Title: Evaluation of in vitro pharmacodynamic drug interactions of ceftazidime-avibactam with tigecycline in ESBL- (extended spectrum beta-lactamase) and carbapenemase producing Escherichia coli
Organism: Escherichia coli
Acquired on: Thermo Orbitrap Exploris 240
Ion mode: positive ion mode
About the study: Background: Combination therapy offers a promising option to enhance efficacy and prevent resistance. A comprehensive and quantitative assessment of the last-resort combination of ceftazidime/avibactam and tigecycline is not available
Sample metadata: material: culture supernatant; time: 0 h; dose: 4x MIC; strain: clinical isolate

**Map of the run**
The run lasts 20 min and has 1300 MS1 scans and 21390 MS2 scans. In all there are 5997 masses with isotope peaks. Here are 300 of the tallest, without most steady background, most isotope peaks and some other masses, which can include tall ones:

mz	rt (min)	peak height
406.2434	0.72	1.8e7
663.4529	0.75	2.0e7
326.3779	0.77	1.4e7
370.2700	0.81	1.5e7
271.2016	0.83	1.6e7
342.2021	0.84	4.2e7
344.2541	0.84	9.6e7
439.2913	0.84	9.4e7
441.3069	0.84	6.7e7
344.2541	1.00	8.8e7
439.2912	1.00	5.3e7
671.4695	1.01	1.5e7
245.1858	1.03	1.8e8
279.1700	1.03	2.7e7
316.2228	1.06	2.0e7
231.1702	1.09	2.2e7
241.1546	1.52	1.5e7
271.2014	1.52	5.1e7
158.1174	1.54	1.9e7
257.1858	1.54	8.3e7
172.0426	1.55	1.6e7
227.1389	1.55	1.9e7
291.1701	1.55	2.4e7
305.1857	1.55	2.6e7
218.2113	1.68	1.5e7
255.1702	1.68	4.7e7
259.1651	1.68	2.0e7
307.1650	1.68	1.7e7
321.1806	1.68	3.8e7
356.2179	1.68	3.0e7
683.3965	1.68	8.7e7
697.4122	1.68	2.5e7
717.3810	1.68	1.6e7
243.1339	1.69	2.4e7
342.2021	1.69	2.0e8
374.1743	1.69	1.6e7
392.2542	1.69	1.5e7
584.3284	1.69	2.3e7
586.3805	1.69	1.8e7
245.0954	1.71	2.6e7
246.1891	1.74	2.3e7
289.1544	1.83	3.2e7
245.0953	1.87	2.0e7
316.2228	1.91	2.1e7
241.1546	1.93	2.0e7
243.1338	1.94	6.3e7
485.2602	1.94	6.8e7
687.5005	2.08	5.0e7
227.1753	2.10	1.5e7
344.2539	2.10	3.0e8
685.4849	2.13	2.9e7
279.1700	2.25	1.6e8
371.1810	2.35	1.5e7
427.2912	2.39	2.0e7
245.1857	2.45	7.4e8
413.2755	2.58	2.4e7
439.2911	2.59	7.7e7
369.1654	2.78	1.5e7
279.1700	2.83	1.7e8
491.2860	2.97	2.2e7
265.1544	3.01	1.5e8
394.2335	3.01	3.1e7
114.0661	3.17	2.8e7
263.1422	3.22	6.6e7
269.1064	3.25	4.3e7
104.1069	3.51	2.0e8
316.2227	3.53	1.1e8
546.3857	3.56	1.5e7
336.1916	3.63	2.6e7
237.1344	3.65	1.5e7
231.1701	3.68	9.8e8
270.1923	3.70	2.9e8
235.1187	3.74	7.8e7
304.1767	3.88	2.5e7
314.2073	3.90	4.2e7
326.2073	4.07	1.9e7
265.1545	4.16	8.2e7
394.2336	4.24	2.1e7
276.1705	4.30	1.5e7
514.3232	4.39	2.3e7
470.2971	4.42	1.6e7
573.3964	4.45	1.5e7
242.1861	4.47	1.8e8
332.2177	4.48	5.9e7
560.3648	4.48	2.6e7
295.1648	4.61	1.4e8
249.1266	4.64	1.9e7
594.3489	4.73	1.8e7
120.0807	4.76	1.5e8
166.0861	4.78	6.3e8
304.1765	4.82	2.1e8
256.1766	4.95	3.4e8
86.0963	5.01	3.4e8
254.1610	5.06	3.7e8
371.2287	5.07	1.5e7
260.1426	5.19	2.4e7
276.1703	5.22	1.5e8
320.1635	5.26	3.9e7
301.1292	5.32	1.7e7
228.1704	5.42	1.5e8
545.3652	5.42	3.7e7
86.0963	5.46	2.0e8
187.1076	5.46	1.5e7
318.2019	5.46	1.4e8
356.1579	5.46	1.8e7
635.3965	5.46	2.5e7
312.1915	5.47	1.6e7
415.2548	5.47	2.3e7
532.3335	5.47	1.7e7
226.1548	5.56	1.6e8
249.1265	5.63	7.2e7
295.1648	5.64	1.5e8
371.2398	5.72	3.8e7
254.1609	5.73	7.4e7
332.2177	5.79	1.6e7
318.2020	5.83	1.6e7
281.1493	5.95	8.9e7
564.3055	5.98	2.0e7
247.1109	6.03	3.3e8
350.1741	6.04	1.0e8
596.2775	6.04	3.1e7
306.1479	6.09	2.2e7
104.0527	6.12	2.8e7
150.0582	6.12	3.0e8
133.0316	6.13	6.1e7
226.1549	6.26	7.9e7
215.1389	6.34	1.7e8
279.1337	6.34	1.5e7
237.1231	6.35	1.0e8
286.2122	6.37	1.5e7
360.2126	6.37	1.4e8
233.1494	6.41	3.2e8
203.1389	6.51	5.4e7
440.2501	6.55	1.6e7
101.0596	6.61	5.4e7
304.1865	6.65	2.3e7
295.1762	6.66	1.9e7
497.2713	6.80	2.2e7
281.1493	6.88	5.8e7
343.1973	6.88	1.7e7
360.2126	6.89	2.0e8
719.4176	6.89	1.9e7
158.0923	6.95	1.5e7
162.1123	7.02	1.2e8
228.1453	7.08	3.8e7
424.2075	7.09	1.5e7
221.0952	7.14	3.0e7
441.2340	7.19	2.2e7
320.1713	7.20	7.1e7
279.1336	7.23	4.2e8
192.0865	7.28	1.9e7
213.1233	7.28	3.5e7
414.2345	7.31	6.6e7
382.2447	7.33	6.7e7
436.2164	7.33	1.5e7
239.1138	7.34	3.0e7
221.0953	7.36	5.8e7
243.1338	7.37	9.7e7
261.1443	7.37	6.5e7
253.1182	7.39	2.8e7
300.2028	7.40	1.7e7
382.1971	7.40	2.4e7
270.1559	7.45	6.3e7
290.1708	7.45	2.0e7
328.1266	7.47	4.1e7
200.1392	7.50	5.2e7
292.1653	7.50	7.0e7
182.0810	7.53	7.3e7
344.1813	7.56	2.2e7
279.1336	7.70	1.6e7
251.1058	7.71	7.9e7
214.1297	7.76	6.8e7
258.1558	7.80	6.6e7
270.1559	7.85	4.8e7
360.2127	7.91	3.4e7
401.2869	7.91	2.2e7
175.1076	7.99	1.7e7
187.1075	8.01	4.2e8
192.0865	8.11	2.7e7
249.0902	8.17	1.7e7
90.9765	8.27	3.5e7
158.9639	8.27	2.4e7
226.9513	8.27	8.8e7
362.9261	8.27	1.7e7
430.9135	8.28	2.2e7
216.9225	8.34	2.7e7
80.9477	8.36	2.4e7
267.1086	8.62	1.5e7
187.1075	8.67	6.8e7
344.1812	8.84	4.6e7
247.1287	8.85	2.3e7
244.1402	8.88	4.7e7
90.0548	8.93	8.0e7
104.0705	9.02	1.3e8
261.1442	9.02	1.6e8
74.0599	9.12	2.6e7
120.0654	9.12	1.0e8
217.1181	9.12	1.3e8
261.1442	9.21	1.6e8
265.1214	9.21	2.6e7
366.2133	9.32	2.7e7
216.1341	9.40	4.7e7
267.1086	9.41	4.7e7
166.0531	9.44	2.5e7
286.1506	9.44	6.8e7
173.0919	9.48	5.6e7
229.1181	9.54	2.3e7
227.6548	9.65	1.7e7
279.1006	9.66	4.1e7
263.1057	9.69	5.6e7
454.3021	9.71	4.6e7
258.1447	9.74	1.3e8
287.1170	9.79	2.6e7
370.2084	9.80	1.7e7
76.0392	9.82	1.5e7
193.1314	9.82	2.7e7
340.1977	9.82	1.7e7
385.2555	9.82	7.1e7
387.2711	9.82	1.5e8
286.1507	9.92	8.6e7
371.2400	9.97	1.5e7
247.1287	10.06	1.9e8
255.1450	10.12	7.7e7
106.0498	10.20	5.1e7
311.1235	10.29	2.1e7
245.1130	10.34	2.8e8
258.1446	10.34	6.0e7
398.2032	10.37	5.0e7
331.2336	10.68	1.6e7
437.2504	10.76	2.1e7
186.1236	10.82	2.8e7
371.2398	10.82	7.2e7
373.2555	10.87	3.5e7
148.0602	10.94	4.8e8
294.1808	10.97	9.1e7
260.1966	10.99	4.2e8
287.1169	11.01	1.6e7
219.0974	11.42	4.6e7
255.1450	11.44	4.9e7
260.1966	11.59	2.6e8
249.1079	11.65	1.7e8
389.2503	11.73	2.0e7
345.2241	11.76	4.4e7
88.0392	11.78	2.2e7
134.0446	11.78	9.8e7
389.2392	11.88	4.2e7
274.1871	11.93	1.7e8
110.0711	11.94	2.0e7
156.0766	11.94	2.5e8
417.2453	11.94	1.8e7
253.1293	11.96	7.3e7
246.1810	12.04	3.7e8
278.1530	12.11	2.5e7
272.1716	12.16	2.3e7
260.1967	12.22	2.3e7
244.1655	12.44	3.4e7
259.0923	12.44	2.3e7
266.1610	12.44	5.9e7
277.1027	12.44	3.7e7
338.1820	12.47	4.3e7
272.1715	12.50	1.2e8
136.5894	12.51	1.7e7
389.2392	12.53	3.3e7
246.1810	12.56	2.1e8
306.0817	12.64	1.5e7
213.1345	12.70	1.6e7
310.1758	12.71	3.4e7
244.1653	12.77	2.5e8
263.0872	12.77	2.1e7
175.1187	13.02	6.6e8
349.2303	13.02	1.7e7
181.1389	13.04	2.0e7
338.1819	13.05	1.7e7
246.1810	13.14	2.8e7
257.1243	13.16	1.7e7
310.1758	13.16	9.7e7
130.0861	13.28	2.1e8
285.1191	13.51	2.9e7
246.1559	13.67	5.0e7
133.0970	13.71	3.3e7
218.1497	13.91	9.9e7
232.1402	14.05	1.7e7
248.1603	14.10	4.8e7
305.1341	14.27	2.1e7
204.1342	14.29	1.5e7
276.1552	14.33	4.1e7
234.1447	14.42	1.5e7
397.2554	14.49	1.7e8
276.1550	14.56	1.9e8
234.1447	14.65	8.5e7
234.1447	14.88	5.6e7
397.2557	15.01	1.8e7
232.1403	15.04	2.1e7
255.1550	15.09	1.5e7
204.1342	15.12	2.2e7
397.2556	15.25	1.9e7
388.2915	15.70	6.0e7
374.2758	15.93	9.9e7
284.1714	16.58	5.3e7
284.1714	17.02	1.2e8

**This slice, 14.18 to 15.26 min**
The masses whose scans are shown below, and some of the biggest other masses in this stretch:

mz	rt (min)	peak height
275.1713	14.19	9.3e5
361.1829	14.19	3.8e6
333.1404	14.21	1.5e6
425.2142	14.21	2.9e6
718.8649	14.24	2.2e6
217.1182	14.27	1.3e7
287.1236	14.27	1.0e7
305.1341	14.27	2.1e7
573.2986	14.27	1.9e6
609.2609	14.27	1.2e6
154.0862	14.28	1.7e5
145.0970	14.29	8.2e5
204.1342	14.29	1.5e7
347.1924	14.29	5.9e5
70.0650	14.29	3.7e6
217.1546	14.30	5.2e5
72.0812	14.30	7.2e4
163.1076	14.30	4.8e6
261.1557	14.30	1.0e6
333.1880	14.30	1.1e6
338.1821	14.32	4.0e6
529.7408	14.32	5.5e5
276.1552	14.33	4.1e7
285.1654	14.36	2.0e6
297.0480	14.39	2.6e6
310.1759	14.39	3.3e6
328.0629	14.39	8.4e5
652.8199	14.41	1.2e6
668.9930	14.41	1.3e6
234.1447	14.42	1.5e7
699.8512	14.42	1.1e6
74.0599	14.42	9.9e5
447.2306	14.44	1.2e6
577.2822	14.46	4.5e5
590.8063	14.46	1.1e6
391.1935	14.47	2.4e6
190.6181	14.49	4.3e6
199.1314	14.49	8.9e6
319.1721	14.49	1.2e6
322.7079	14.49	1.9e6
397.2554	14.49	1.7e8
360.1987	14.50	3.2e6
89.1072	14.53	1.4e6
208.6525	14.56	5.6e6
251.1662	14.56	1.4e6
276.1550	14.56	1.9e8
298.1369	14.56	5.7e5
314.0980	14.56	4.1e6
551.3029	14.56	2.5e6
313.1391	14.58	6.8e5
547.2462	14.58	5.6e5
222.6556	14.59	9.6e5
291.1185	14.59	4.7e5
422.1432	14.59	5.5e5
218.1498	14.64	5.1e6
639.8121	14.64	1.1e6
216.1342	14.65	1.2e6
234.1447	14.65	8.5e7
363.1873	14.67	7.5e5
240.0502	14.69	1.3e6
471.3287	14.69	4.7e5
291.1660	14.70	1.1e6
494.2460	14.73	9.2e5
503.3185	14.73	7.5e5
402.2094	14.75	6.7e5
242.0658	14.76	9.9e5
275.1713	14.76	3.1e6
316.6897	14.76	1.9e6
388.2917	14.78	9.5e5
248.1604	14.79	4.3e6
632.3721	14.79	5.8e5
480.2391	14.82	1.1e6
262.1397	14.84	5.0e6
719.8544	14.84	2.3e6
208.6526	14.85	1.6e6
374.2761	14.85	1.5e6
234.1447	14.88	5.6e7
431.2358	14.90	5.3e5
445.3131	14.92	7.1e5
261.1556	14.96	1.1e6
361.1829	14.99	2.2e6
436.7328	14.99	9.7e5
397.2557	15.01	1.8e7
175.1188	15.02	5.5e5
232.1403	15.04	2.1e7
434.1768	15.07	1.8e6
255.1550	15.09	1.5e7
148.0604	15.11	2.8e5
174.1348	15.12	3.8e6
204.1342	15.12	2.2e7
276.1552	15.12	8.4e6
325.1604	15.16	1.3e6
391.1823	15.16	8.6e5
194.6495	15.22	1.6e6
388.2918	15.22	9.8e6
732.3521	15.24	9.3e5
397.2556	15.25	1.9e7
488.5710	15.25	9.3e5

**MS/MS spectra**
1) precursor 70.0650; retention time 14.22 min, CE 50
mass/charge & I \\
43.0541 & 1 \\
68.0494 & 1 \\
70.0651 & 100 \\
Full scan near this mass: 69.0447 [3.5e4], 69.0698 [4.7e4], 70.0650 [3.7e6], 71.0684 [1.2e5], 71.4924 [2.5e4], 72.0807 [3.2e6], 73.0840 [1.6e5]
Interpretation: The ion is C4H8N+. Estimated probability 0.99.
Peak formulas, by exact mass: 43.0541: C3H7+; 70.0651: C4H8N+ precursor

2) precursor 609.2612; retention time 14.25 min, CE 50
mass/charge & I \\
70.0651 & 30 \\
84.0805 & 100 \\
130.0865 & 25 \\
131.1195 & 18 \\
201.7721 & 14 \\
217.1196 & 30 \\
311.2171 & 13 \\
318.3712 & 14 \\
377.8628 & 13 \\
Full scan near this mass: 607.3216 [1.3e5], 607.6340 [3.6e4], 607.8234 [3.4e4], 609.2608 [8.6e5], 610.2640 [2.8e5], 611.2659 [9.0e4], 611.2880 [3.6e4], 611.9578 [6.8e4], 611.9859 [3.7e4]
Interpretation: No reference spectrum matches. No confident formula. Fragments with one fitting formula: 130.0865 C6H12NO2+, 84.0805 C5H10N+, 70.0651 C4H8N+. Commonly read as 84.0805 (lysine or pipecolate immonium), 70.0651 (proline immonium), though other structures fit.

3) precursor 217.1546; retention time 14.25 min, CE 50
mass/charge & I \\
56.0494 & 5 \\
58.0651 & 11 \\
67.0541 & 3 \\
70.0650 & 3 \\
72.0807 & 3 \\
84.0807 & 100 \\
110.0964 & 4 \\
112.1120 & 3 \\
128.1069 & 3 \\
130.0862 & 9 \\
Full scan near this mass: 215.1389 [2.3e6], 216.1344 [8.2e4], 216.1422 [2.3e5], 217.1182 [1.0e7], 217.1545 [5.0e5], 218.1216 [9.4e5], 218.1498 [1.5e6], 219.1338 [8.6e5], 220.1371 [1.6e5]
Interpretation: Tentatively N2-acetyl,N6,N6-dimethyllysine, CC(=O)NC(CCCCN(C)C)C(=O)O (C10H20N2O3, [M+H]+). Estimated probability 0.67. The spectrum may be mixed.
Ranked candidates for C10H20N2O3 [M+H]+: 67% N2-acetyl,N6,N6-dimethyllysine, CC(=O)NC(CCCCN(C)C)C(=O)O; 33% something else
Peak formulas, by exact mass: 56.0494: C3H6N+; 58.0651: C3H8N+; 84.0807: C5H10N+; 130.0862: C6H12NO2+

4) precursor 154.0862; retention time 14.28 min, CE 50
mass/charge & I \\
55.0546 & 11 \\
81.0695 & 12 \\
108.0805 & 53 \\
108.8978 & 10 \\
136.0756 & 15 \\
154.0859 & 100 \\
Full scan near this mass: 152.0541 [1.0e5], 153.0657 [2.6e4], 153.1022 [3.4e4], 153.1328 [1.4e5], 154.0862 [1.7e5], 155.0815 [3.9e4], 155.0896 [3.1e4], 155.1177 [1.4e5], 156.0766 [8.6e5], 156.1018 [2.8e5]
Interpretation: Likely formula C8H11NO2 ([M+H]+, ion C8H12NO2+). Estimated probability 0.82.
Ranked candidates for C8H11NO2 [M+H]+: 8% 3-isocyano-4,5,5-trimethyloxolan-2-one, [C-]#[N+]C1C(=O)OC(C)(C)C1C; 3% 3-propylidene-Delta1-pyrroline-5-carboxylic acid, CCC=C1C=NC(C(=O)O)C1; 89% something else
Peak formulas, by exact mass: 55.0546: C4H7+; 81.0695: C6H9+; 108.0805: C7H10N+; 136.0756: C8H10NO+; 154.0859: C8H12NO2+ precursor

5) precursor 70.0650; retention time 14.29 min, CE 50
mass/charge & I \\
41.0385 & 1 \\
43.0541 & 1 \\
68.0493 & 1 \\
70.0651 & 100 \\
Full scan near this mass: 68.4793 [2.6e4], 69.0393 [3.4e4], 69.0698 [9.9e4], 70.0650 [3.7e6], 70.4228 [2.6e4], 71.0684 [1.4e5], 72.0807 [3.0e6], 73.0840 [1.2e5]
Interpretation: The ion is C4H8N+. Estimated probability 0.99.
Peak formulas, by exact mass: 41.0385: C3H5+; 43.0541: C3H7+; 70.0651: C4H8N+ precursor

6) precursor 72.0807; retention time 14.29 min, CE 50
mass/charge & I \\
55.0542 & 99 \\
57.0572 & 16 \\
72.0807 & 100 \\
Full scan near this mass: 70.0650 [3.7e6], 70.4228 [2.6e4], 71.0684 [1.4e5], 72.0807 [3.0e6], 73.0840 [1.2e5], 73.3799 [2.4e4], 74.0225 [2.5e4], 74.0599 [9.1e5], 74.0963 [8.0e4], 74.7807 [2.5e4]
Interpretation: The ion is C4H10N+. May be an in-source fragment. Estimated probability 1.00.
Peak formulas, by exact mass: 55.0542: C4H7+; 72.0807: C4H10N+ precursor

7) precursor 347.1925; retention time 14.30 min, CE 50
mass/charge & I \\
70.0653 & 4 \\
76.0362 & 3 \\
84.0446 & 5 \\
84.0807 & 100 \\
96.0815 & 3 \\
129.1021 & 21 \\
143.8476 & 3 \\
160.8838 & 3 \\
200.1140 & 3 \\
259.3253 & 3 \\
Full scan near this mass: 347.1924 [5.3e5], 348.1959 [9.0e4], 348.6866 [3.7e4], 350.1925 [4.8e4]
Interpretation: Likely formula C14H26N4O6 ([M+H]+, ion C14H27N4O6+). Estimated probability 0.99.
Ranked candidates for C14H26N4O6 [M+H]+: 27% Lys-Glu-Ala, CC(NC(=O)C(CCC(=O)O)NC(=O)C(N)CCCCN)C(=O)O; 6% Glu-Lys-Ala, CC(NC(=O)C(CCCCN)NC(=O)C(N)CCC(=O)O)C(=O)O; 67% something else
Peak formulas, by exact mass: 84.0446: C4H6NO+; 84.0807: C5H10N+; 129.1021: C6H13N2O+

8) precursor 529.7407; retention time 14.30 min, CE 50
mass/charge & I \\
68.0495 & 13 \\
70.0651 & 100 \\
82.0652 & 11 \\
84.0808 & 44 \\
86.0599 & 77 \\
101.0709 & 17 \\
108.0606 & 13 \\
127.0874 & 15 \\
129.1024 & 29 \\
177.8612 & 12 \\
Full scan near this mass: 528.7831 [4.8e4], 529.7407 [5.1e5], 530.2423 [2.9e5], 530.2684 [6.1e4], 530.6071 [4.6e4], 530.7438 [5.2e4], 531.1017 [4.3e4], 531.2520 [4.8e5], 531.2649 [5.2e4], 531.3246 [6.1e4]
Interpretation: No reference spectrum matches. No confident formula. Fragments with one fitting formula: 129.1024 C6H13N2O+, 101.0709 C4H9N2O+, 86.0599 C4H8NO+, 84.0808 C5H10N+, 82.0652 C5H8N+, 70.0651 C4H8N+, 68.0495 C4H6N+. Commonly read as 84.0808 (lysine or pipecolate immonium), 70.0651 (proline immonium), though other structures fit.

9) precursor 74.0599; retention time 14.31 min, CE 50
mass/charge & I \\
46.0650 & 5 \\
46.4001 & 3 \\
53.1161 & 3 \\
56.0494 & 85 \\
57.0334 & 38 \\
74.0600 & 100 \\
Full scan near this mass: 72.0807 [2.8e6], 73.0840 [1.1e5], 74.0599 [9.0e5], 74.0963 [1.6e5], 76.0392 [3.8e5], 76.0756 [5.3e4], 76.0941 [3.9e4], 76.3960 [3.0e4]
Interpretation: The ion is C3H8NO+. May be an in-source fragment. Estimated probability 1.00.
Peak formulas, by exact mass: 46.0650: C2H8N+; 56.0494: C3H6N+; 57.0334: C3H5O+; 74.0600: C3H8NO+ precursor

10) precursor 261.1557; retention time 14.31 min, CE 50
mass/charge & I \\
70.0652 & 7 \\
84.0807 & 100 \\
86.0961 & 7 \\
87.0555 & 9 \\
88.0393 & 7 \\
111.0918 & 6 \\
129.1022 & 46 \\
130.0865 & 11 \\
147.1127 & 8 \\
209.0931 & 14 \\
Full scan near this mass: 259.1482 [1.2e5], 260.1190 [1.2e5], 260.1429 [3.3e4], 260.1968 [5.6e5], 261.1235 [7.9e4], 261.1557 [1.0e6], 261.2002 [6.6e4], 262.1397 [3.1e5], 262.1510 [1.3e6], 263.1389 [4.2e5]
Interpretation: [M+H]+ of C10H20N4O4; a weak lead is Asparaginyl-Lysine, NCCCCC(NC(=O)C(N)CC(N)=O)C(=O)O or something close to it. Estimated probability 0.66. Likely class: Carboxylic acids and derivatives.
Peak formulas, by exact mass: 70.0652: C4H8N+; 84.0807: C5H10N+; 86.0961: C5H12N+; 87.0555: C3H7N2O+; 88.0393: C3H6NO2+; 111.0918: C6H11N2+; 129.1022: C6H13N2O+; 130.0865: C6H12NO2+; 147.1127: C6H15N2O2+

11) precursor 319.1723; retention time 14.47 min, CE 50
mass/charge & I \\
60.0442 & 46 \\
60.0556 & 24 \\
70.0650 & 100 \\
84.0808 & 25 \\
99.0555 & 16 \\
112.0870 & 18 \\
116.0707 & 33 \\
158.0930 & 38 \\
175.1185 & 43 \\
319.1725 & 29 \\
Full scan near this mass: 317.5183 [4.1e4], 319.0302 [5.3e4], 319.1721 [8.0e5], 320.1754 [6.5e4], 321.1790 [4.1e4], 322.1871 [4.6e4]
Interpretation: Likely formula C11H22N6O5 ([M+H]+, ion C11H23N6O5+). Estimated probability 0.99.
Ranked candidates for C11H22N6O5 [M+H]+: 36% Gly-Ser-Arg, NCC(=O)NC(CO)C(=O)NC(CCCN=C(N)N)C(=O)O; 64% something else
Peak formulas, by exact mass: 60.0442: C2H6NO+; 70.0650: C4H8N+; 84.0808: C5H10N+; 99.0555: C4H7N2O+; 112.0870: C5H10N3+; 116.0707: C5H10NO2+; 158.0930: C6H12N3O2+; 175.1185: C6H15N4O2+; 319.1725: C11H23N6O5+ precursor

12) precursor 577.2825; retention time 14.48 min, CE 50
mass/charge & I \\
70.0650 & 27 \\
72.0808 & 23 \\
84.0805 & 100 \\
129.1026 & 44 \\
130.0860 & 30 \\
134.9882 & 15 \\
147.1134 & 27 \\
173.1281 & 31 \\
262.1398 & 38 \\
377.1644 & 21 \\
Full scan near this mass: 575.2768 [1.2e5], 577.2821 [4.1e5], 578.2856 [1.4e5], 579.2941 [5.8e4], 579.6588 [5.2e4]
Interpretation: Likely formula C23H40N6O11 ([M+H]+, ion C23H41N6O11+). Estimated probability 0.99.
Ranked candidates for C23H40N6O11 [M+H]+: 16% CC(C)C(NC(=O)C(N)C(C)O)C(=O)NC(CC(=O)O)C(=O)NC(CC(=O)O)C(=O)NC(CCCCN)C(=O)O (in silico); 84% something else
Peak formulas, by exact mass: 70.0650: C4H8N+; 72.0808: C4H10N+; 84.0805: C5H10N+; 129.1026: C6H13N2O+; 130.0860: C6H12NO2+; 147.1134: C6H15N2O2+; 173.1281: C8H17N2O2+; 262.1398: C10H20N3O5+

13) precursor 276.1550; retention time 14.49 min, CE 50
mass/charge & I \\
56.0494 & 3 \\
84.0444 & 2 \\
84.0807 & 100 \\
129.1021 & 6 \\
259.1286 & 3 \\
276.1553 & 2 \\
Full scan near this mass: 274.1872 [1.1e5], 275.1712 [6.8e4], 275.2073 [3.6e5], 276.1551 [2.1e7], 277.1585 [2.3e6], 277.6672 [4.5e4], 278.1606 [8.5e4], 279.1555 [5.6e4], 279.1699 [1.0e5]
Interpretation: [M+H]+ of C11H21N3O5; a weak lead is lysylglutamic acid, NCCCCC(N)C(=O)NC(CCC(=O)O)C(=O)O or something close to it. Estimated probability 0.54. Likely class: Carboxylic acids and derivatives.
Peak formulas, by exact mass: 84.0807: C5H10N+; 129.1021: C6H13N2O+; 276.1553: C11H22N3O5+ precursor

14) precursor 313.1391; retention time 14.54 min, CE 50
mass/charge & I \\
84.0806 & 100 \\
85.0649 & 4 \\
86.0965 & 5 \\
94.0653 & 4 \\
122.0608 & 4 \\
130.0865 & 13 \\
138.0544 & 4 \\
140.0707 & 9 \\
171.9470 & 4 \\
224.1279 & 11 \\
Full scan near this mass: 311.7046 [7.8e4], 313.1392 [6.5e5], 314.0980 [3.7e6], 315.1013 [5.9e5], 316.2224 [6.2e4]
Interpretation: The ion is C14H21N2O6+. Estimated probability 0.99. Likely class: Carboxylic acids and derivatives.
Peak formulas, by exact mass: 84.0806: C5H10N+; 85.0649: C5H9O+; 86.0965: C5H12N+; 122.0608: C7H8NO+; 130.0865: C6H12NO2+; 138.0544: C7H8NO2+; 140.0707: C7H10NO2+; 224.1279: C12H18NO3+

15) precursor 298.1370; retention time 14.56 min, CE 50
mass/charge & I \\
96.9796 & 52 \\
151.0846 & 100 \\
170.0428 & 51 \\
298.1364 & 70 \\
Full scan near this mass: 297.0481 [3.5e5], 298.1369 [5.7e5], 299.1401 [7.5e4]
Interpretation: Elutes with scan 13, and the two masses fit one molecule, C11H21N3O5, as [M+H]+ there and [M+Na]+ here. The ion is then C11H21N3NaO5+.
Peak formulas, by exact mass: 151.0846: C6H12N2NaO+; 170.0428: C5H9NNaO4+; 298.1364: C11H21N3NaO5+ precursor

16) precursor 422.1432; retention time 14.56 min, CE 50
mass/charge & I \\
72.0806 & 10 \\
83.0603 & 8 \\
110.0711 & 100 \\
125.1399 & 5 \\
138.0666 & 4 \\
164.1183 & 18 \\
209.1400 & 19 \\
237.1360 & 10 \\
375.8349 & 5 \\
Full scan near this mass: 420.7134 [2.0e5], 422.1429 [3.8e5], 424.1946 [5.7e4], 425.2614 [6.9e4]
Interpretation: Likely formula C14H24N5O8P ([M+H]+, ion C14H25N5O8P+). Estimated probability 0.95.
Ranked candidates for C14H24N5O8P [M+H]+: 20% CC(C)C(NC(=O)C(N)Cc1cnc[nH]1)C(=O)NC(COP(=O)(O)O)C(=O)O (in silico); 80% something else
Peak formulas, by exact mass: 72.0806: C4H10N+; 83.0603: C4H7N2+; 110.0711: C5H8N3+; 138.0666: C6H8N3O+; 164.1183: C9H14N3+; 209.1400: C10H17N4O+; 237.1360: C9H22N2O3P+

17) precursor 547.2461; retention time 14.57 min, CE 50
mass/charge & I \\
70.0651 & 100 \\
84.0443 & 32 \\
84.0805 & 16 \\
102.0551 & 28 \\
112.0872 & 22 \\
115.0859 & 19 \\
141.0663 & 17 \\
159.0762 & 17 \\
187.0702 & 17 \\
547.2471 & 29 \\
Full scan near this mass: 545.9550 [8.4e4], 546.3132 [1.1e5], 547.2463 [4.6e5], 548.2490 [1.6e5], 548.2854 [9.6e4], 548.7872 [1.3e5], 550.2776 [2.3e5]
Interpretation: Likely formula C20H34N8O10 ([M+H]+, ion C20H35N8O10+). Estimated probability 0.92.
Peak formulas, by exact mass: 70.0651: C4H8N+; 84.0443: C4H6NO+; 84.0805: C5H10N+; 102.0551: C4H8NO2+; 112.0872: C5H10N3+; 115.0859: C5H11N2O+; 141.0663: C6H9N2O2+; 159.0762: C6H11N2O3+; 547.2471: C20H35N8O10+ precursor

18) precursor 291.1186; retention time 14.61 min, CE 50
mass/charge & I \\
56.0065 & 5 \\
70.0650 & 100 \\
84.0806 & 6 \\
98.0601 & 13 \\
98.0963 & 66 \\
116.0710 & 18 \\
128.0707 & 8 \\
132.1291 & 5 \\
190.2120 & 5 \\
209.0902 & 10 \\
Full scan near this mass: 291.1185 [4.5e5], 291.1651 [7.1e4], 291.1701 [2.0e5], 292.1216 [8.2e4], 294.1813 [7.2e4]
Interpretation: Ion C11H19N2O7+; neutral C11H18N2O7, RDBE 4; structure open.
Peak formulas, by exact mass: 70.0650: C4H8N+; 84.0806: C5H10N+; 98.0601: C5H8NO+; 98.0963: C6H12N+; 116.0710: C5H10NO2+; 128.0707: C6H10NO2+

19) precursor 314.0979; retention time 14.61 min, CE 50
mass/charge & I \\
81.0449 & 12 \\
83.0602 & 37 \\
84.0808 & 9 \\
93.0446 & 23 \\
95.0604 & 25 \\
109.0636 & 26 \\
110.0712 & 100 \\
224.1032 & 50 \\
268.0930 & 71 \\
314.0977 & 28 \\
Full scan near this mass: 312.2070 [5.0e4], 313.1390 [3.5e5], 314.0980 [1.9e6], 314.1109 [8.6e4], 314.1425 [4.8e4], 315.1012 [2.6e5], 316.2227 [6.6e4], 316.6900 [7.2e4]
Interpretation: Likely formula C12H15N3O7 ([M+H]+, ion C12H16N3O7+). Estimated probability 0.81.
Peak formulas, by exact mass: 81.0449: C4H5N2+; 83.0602: C4H7N2+; 84.0808: C5H10N+; 93.0446: C5H5N2+; 95.0604: C5H7N2+; 109.0636: C5H7N3+•; 110.0712: C5H8N3+; 224.1032: C10H14N3O3+; 268.0930: C11H14N3O5+; 314.0977: C12H16N3O7+ precursor

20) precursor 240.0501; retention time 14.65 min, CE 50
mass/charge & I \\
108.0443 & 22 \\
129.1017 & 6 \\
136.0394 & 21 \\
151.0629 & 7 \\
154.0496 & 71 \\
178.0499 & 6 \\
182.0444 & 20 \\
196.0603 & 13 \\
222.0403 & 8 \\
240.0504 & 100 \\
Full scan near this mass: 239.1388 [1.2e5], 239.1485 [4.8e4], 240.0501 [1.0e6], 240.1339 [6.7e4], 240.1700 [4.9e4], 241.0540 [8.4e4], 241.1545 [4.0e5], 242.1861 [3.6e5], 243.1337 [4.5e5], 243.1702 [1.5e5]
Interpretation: Likely formula C10H9NO6 ([M+H]+, ion C10H10NO6+). Estimated probability 0.75.
Peak formulas, by exact mass: 108.0443: C6H6NO+; 136.0394: C7H6NO2+; 151.0629: C8H9NO2+•; 154.0496: C7H8NO3+; 178.0499: C9H8NO3+; 182.0444: C8H8NO4+; 196.0603: C9H10NO4+; 222.0403: C10H8NO5+; 240.0504: C10H10NO6+ precursor

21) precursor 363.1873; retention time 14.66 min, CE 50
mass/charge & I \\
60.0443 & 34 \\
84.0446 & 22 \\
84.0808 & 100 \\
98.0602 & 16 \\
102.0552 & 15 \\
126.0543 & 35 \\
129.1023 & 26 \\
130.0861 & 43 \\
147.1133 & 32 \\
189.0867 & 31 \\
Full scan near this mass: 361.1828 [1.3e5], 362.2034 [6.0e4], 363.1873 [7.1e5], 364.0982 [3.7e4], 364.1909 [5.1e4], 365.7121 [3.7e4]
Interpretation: Likely formula C14H26N4O7 ([M+H]+, ion C14H27N4O7+). Estimated probability 0.99.
Ranked candidates for C14H26N4O7 [M+H]+: 44% Ser-Glu-Lys, NCCCCC(NC(=O)C(CCC(=O)O)NC(=O)C(N)CO)C(=O)O; 56% something else
Peak formulas, by exact mass: 60.0443: C2H6NO+; 84.0446: C4H6NO+; 84.0808: C5H10N+; 98.0602: C5H8NO+; 102.0552: C4H8NO2+; 126.0543: C6H8NO2+; 129.1023: C6H13N2O+; 130.0861: C6H12NO2+; 147.1133: C6H15N2O2+; 189.0867: C7H13N2O4+

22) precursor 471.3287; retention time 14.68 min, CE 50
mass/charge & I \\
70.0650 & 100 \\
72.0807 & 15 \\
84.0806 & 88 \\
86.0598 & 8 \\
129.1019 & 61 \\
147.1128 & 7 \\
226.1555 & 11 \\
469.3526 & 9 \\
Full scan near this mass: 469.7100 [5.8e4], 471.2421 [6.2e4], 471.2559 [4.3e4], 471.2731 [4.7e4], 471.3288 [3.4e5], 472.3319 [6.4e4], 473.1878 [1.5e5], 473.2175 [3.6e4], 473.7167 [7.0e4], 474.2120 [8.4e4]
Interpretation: Likely formula C22H42N6O5 ([M+H]+, ion C22H43N6O5+). Estimated probability 0.99.
Ranked candidates for C22H42N6O5 [M+H]+: 20% CC(C)C(NC(=O)C(CCCCN)NC(=O)C1CCCN1)C(=O)NC(CCCCN)C(=O)O (in silico); 80% something else
Peak formulas, by exact mass: 70.0650: C4H8N+; 72.0807: C4H10N+; 84.0806: C5H10N+; 86.0598: C4H8NO+; 129.1019: C6H13N2O+; 147.1128: C6H15N2O2+; 226.1555: C11H20N3O2+

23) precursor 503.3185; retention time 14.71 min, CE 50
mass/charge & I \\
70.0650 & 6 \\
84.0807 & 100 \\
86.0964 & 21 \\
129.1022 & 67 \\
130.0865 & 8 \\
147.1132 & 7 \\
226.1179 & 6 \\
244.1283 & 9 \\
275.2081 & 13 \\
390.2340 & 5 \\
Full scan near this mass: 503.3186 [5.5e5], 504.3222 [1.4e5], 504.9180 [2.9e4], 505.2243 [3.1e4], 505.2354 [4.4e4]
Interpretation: Likely formula C22H42N6O7 ([M+H]+, ion C22H43N6O7+). Estimated probability 1.00. Likely class: Polypeptides.
Ranked candidates for C22H42N6O7 [M+H]+: 9% CCC(C)C(N)C(=O)NC(CC(=O)O)C(=O)NC(CCCCN)C(=O)NC(CCCCN)C(=O)O (in silico); 3% CC(C)CC(N)C(=O)NC(CC(=O)O)C(=O)NC(CCCCN)C(=O)NC(CCCCN)C(=O)O (in silico); 88% something else
Peak formulas, by exact mass: 70.0650: C4H8N+; 84.0807: C5H10N+; 86.0964: C5H12N+; 129.1022: C6H13N2O+; 130.0865: C6H12NO2+; 147.1132: C6H15N2O2+; 226.1179: C10H16N3O3+; 244.1283: C10H18N3O4+; 275.2081: C12H27N4O3+; 390.2340: C16H32N5O6+

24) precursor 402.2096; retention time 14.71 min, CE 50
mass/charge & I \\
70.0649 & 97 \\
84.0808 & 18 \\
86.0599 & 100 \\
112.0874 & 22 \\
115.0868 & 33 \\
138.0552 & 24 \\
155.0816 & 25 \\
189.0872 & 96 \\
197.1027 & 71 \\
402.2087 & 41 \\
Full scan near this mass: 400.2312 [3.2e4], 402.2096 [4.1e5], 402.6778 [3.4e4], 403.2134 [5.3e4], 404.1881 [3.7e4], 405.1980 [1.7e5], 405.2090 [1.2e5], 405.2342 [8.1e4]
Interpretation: Likely formula C15H27N7O6 ([M+H]+, ion C15H28N7O6+). Estimated probability 0.98.
Ranked candidates for C15H27N7O6 [M+H]+: 17% N=C(N)NCCCC(NC(=O)CN)C(=O)N1CC(O)CC1C(=O)NCC(=O)O (in silico); 83% something else
Peak formulas, by exact mass: 70.0649: C4H8N+; 84.0808: C5H10N+; 86.0599: C4H8NO+; 112.0874: C5H10N3+; 115.0868: C5H11N2O+; 138.0552: C7H8NO2+; 155.0816: C7H11N2O2+; 189.0872: C7H13N2O4+; 402.2087: C15H28N7O6+ precursor

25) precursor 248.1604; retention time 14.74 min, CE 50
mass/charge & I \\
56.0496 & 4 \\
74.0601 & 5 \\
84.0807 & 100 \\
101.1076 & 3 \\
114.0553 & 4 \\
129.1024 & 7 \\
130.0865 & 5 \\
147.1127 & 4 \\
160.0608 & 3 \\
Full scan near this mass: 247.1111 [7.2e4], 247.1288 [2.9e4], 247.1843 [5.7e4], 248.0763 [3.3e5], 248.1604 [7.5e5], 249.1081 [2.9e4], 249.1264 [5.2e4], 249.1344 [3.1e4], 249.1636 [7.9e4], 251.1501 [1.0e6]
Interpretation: Likely formula C10H21N3O4 ([M+H]+, ion C10H22N3O4+). Estimated probability 0.99.
Ranked candidates for C10H21N3O4 [M+H]+: 31% Lysyl threonine, CC(O)C(NC(=O)C(N)CCCCN)C(=O)O; 5% Thr-Lys, CC(O)C(N)C(=O)NC(CCCCN)C(=O)O; 64% something else
Peak formulas, by exact mass: 56.0496: C3H6N+; 74.0601: C3H8NO+; 84.0807: C5H10N+; 114.0553: C5H8NO2+; 129.1024: C6H13N2O+; 130.0865: C6H12NO2+; 147.1127: C6H15N2O2+

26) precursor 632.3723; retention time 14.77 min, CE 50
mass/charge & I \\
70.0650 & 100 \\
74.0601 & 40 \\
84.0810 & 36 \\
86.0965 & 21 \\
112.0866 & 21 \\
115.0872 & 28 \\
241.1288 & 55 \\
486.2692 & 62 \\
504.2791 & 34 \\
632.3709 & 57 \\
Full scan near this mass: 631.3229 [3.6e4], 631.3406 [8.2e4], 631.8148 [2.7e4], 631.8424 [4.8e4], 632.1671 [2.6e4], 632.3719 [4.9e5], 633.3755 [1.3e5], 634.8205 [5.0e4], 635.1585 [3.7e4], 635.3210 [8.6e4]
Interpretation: Likely formula C26H49N9O9 ([M+H]+, ion C26H50N9O9+). Estimated probability 0.97. Likely class: Carboxylic acids and derivatives.
Peak formulas, by exact mass: 70.0650: C4H8N+; 74.0601: C3H8NO+; 84.0810: C5H10N+; 86.0965: C5H12N+; 112.0866: C5H10N3+; 115.0872: C5H11N2O+; 632.3709: C26H50N9O9+ precursor

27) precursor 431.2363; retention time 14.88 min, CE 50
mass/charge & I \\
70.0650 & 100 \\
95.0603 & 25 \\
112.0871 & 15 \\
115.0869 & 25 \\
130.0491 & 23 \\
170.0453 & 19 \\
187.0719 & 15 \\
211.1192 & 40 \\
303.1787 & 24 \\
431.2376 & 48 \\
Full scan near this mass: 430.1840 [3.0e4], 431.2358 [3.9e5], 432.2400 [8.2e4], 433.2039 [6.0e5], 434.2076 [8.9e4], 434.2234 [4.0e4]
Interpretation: Likely formula C16H30N8O6 ([M+H]+, ion C16H31N8O6+). Estimated probability 0.97.
Peak formulas, by exact mass: 70.0650: C4H8N+; 95.0603: C5H7N2+; 112.0871: C5H10N3+; 115.0869: C5H11N2O+; 130.0491: C5H8NO3+; 211.1192: C9H15N4O2+; 431.2376: C16H31N8O6+ precursor

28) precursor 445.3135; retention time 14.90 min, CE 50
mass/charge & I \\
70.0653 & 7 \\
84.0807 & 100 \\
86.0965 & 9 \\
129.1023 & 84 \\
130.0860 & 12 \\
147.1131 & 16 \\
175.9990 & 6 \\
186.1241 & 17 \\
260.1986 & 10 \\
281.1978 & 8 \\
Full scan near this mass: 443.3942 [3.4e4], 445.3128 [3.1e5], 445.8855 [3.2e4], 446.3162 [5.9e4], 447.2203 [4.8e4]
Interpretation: Likely formula C20H40N6O5 ([M+H]+, ion C20H41N6O5+). Estimated probability 0.99. Likely class: Polypeptides.
Ranked candidates for C20H40N6O5 [M+H]+: 6% CC(C)CC(NC(=O)CNC(=O)C(N)CCCCN)C(=O)NC(CCCCN)C(=O)O (in silico); 5% CC(C)CC(NC(=O)C(CCCCN)NC(=O)CN)C(=O)NC(CCCCN)C(=O)O (in silico); 89% something else
Peak formulas, by exact mass: 70.0653: C4H8N+; 84.0807: C5H10N+; 86.0965: C5H12N+; 129.1023: C6H13N2O+; 130.0860: C6H12NO2+; 147.1131: C6H15N2O2+; 186.1241: C8H16N3O2+; 281.1978: C14H25N4O2+

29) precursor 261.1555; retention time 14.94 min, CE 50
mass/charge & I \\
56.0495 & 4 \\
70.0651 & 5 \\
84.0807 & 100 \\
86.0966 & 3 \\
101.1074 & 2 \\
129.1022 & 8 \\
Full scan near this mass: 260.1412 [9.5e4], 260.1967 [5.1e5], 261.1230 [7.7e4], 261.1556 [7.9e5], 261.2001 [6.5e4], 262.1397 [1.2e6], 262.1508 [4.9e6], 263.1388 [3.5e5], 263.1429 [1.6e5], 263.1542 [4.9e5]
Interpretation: Likely formula C10H20N4O4 ([M+H]+, ion C10H21N4O4+). Estimated probability 0.99. Likely class: Carboxylic acids and derivatives.
Peak formulas, by exact mass: 70.0651: C4H8N+; 84.0807: C5H10N+; 129.1022: C6H13N2O+

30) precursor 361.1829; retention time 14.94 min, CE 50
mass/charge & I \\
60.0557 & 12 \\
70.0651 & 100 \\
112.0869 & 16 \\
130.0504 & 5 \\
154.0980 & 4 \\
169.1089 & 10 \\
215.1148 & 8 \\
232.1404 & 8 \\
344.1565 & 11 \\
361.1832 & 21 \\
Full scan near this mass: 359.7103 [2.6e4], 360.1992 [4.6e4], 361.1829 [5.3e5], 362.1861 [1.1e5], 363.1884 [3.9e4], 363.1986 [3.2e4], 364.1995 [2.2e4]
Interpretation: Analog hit: Arg-gly-asp | N=C(N)NCCCC(N)C(=O)NCC(=O)NC(CC(=O)O)C(=O)O | [M+H]+ | delta +14.0157 | +CH2. (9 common, 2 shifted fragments) Likely C13H24N6O6, observed as [M+H]+. Reads as one more CH2 (methylated form or homolog). The formula is firmer than the structure.
Peak formulas, by exact mass: 70.0651: C4H8N+; 112.0869: C5H10N3+; 154.0980: C7H12N3O+; 169.1089: C7H13N4O+; 232.1404: C8H18N5O3+; 344.1565: C13H22N5O6+; 361.1832: C13H25N6O6+ precursor

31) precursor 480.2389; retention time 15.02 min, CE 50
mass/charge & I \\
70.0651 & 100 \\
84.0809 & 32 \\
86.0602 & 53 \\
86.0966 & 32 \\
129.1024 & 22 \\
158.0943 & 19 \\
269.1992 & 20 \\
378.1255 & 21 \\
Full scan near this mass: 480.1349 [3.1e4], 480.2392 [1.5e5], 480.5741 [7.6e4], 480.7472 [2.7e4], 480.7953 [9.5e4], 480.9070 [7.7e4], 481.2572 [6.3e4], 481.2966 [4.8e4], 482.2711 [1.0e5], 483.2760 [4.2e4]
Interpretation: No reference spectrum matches. No confident formula. Fragments with one fitting formula: 129.1024 C6H13N2O+, 86.0966 C5H12N+, 86.0602 C4H8NO+, 84.0809 C5H10N+, 70.0651 C4H8N+. Commonly read as 86.0966 (leucine or isoleucine immonium), 84.0809 (lysine or pipecolate immonium), 70.0651 (proline immonium), though other structures fit.

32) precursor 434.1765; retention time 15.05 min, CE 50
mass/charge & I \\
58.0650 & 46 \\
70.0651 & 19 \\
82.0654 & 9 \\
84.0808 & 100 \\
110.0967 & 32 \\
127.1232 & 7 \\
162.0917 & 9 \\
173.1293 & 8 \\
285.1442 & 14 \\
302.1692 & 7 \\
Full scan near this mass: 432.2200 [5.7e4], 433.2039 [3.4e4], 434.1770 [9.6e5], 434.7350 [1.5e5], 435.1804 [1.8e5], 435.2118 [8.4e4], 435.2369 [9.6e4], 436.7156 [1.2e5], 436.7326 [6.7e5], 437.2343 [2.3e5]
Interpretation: Level 4: C17H27N3O10 | [M+H]+.
Peak formulas, by exact mass: 58.0650: C3H8N+; 70.0651: C4H8N+; 82.0654: C5H8N+; 84.0808: C5H10N+; 110.0967: C7H12N+; 127.1232: C7H15N2+; 162.0917: C10H12NO+; 173.1293: C8H17N2O2+; 285.1442: C13H21N2O5+

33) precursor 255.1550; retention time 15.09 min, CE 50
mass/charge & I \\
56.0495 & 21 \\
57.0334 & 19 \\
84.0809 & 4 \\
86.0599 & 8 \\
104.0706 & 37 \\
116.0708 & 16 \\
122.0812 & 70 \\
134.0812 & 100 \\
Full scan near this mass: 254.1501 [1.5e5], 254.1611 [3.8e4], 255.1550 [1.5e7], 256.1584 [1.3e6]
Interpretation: Likely formula C9H22N2O6 ([M+H]+, ion C9H23N2O6+). Estimated probability 0.98.
Ranked candidates for C9H22N2O6 [M+H]+: 21% OCC(CO)(CO)NCNC(CO)(CO)CO (in silico); 79% something else
Peak formulas, by exact mass: 56.0495: C3H6N+; 57.0334: C3H5O+; 86.0599: C4H8NO+; 104.0706: C4H10NO2+; 116.0708: C5H10NO2+; 122.0812: C4H12NO3+; 134.0812: C5H12NO3+

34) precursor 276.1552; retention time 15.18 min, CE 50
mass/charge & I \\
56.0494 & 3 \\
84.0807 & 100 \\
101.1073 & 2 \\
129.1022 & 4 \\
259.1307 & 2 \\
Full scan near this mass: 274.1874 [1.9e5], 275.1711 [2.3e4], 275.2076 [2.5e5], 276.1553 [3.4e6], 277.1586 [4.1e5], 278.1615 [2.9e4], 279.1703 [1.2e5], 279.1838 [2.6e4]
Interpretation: [M+H]+ of C11H21N3O5; a weak lead is lysylglutamic acid, NCCCCC(N)C(=O)NC(CCC(=O)O)C(=O)O or something close to it. Estimated probability 0.54.
Peak formulas, by exact mass: 84.0807: C5H10N+; 129.1022: C6H13N2O+

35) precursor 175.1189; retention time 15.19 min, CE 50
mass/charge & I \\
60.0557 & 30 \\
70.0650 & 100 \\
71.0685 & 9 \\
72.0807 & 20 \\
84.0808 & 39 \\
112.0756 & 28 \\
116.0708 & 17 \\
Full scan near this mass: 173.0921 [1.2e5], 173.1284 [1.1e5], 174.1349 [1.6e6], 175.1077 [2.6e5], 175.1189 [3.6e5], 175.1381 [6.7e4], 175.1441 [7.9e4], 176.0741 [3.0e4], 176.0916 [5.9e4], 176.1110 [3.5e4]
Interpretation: Likely Arginine, NC(N)=NCCCC(N)C(=O)O (C6H14N4O2, [M+H]+). Estimated probability 0.79. The spectrum may be mixed.
Ranked candidates for C6H14N4O2 [M+H]+: 79% Arginine, NC(N)=NCCCC(N)C(=O)O; 21% something else
Peak formulas, by exact mass: 70.0650: C4H8N+; 72.0807: C4H10N+; 84.0808: C5H10N+; 116.0708: C5H10NO2+ from *CCCC(N)C(=O)O

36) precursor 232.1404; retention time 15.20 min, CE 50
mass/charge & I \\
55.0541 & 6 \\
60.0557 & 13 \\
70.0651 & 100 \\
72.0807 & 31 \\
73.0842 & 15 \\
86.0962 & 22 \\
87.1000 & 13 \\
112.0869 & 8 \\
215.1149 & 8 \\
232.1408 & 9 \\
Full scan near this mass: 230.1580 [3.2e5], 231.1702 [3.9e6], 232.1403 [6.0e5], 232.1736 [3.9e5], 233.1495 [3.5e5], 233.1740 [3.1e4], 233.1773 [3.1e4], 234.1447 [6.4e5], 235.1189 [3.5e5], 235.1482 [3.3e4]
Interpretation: [M+H]+ of C8H17N5O3; a weak lead is Arginylglycine, N=C(N)NCCCC(N)C(=O)NCC(=O)O or something close to it. Estimated probability 0.62. Likely class: Carboxylic acids and derivatives.
Peak formulas, by exact mass: 55.0541: C4H7+; 70.0651: C4H8N+; 72.0807: C4H10N+; 86.0962: C5H12N+; 112.0869: C5H10N3+; 232.1408: C8H18N5O3+ precursor

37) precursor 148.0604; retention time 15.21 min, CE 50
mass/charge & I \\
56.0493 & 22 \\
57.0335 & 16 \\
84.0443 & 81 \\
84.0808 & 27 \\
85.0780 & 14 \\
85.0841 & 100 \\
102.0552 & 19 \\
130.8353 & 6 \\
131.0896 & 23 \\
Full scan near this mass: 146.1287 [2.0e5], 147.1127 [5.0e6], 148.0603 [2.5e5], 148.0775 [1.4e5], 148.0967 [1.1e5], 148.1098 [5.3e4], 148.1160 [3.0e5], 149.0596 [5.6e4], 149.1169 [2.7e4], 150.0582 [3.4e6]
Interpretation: The ion is C5H10NO4+. May be an in-source fragment. The spectrum may be mixed.

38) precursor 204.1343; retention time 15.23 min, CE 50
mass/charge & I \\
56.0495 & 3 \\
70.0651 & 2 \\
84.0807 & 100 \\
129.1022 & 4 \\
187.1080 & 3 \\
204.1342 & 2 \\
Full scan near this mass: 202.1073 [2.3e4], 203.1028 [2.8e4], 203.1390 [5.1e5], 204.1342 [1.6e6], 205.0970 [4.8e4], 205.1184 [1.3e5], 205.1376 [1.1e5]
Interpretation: [M+H]+ of C8H17N3O3; a weak lead is lysylglycine, NCCCCC(N)C(=O)NCC(=O)O or something close to it. Estimated probability 0.67.
Peak formulas, by exact mass: 84.0807: C5H10N+; 204.1342: C8H18N3O3+ precursor

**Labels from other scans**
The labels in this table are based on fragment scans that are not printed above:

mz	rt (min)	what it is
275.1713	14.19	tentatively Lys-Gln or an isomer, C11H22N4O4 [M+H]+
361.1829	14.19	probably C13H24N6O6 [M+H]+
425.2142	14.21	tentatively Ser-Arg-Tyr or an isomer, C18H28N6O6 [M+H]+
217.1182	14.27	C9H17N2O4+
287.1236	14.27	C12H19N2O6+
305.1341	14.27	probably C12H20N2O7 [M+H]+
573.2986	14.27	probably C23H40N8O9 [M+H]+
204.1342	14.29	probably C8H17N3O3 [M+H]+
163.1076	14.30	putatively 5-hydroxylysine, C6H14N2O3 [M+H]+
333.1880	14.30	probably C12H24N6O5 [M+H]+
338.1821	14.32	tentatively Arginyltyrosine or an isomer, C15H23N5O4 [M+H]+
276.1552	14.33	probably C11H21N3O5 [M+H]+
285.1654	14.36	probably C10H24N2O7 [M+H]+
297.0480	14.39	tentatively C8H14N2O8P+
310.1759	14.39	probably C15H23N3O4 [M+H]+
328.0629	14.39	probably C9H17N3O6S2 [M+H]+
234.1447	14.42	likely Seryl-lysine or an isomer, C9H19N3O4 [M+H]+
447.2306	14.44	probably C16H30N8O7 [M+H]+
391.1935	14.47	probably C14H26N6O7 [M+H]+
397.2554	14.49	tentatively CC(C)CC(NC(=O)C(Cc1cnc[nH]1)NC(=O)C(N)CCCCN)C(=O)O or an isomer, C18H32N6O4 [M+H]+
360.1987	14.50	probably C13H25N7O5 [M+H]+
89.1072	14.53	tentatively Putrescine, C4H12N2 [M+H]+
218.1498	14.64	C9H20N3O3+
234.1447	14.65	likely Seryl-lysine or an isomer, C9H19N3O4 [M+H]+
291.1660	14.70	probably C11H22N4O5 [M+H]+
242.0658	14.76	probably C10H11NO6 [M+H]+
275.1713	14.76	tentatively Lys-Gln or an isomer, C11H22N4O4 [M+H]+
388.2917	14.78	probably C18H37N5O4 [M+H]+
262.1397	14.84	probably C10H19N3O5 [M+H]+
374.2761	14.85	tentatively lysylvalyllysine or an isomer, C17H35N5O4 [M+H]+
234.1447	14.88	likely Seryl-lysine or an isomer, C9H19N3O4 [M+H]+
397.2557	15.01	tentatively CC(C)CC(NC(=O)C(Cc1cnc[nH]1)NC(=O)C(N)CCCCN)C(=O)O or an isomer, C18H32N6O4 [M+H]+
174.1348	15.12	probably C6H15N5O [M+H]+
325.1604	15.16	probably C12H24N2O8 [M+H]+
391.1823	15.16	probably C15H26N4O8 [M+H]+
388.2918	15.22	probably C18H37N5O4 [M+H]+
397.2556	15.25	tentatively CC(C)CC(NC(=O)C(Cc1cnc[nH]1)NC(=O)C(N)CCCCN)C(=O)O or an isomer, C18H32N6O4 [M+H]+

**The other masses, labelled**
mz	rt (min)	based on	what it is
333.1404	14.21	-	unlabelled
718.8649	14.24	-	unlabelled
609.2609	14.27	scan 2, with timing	probably [2M+H]+ of the molecule that gives 305.1341 (C12H20N2O7)
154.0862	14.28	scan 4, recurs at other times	probably C8H11NO2 [M+H]+ (perhaps background, or a peak's tail)
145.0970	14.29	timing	probably [M+H-H2O]+ of the molecule that gives 163.1076 (putatively 5-hydroxylysine)
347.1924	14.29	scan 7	probably C14H26N4O6 [M+H]+
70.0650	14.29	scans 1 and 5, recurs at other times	C4H8N+ (perhaps background, or a peak's tail)
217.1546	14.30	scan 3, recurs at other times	tentatively N2-acetyl,N6,N6-dimethyllysine, C10H20N2O3 [M+H]+ (the spectrum may be mixed) (perhaps background, or a peak's tail)
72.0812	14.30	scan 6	C4H10N+
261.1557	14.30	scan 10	tentatively Asparaginyl-Lysine or an isomer, C10H20N4O4 [M+H]+
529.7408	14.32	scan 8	unlabelled
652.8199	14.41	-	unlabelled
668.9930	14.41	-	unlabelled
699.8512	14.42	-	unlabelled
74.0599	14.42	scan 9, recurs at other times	C3H8NO+ (perhaps background, or a peak's tail)
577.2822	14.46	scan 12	probably C23H40N6O11 [M+H]+
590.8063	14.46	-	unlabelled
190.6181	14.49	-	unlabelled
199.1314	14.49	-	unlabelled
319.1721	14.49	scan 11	probably C11H22N6O5 [M+H]+
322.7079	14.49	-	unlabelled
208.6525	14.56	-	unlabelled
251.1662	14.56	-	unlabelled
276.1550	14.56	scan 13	tentatively lysylglutamic acid or an isomer, C11H21N3O5 [M+H]+
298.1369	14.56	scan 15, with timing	probably [M+Na]+ of the molecule that gives 276.1550 (tentatively lysylglutamic acid or an isomer)
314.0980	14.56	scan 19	probably C12H15N3O7 [M+H]+
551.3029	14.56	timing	probably [2M+H]+ of the molecule that gives 276.1550 (tentatively lysylglutamic acid or an isomer)
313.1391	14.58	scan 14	C14H21N2O6+
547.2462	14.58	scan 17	probably C20H34N8O10 [M+H]+
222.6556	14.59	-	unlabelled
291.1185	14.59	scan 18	C11H19N2O7+
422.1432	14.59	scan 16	probably C14H24N5O8P [M+H]+
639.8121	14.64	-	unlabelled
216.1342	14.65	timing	probably [M+H-H2O]+ of the molecule that gives 234.1447 (likely Seryl-lysine or an isomer)
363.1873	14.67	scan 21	probably C14H26N4O7 [M+H]+
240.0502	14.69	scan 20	probably C10H9NO6 [M+H]+
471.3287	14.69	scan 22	probably C22H42N6O5 [M+H]+
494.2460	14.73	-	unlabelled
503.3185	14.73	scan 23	probably C22H42N6O7 [M+H]+
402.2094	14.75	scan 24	probably C15H27N7O6 [M+H]+
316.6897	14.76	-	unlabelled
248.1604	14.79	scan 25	probably C10H21N3O4 [M+H]+
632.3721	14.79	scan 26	probably C26H49N9O9 [M+H]+
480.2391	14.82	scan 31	unlabelled
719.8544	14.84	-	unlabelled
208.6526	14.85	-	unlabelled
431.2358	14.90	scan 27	probably C16H30N8O6 [M+H]+
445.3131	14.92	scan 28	probably C20H40N6O5 [M+H]+
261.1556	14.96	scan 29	probably C10H20N4O4 [M+H]+
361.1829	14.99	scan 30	probably C13H24N6O6 [M+H]+
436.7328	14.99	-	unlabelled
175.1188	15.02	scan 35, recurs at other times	likely Arginine, C6H14N4O2 [M+H]+ (the spectrum may be mixed) (perhaps background, or a peak's tail)
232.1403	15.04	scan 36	tentatively Arginylglycine or an isomer, C8H17N5O3 [M+H]+
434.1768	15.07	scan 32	probably C17H27N3O10 [M+H]+
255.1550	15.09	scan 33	probably C9H22N2O6 [M+H]+
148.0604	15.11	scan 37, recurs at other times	probably C5H10NO4+ (the spectrum may be mixed) (perhaps background, or a peak's tail)
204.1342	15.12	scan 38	tentatively lysylglycine or an isomer, C8H17N3O3 [M+H]+
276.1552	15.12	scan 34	tentatively lysylglutamic acid or an isomer, C11H21N3O5 [M+H]+
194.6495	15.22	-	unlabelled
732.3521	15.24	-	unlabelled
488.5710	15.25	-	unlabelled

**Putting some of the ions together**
- At 14.27 min, 2 masses probably come from one molecule, C12H20N2O7: 305.1341 [M+H]+ and 609.2609 [2M+H]+.
- At 14.30 min, 2 masses probably come from one molecule, putatively 5-hydroxylysine (C6H14N2O3): 163.1076 [M+H]+ and 145.0970 [M+H-H2O]+.
- At 14.56 min, 3 masses probably come from one molecule, tentatively lysylglutamic acid or an isomer (C11H21N3O5): 276.1550 [M+H]+, 298.1369 [M+Na]+ and 551.3029 [2M+H]+.
- At 14.65 min, 2 masses probably come from one molecule, likely Seryl-lysine or an isomer (C9H19N3O4): 234.1447 [M+H]+ and 216.1342 [M+H-H2O]+.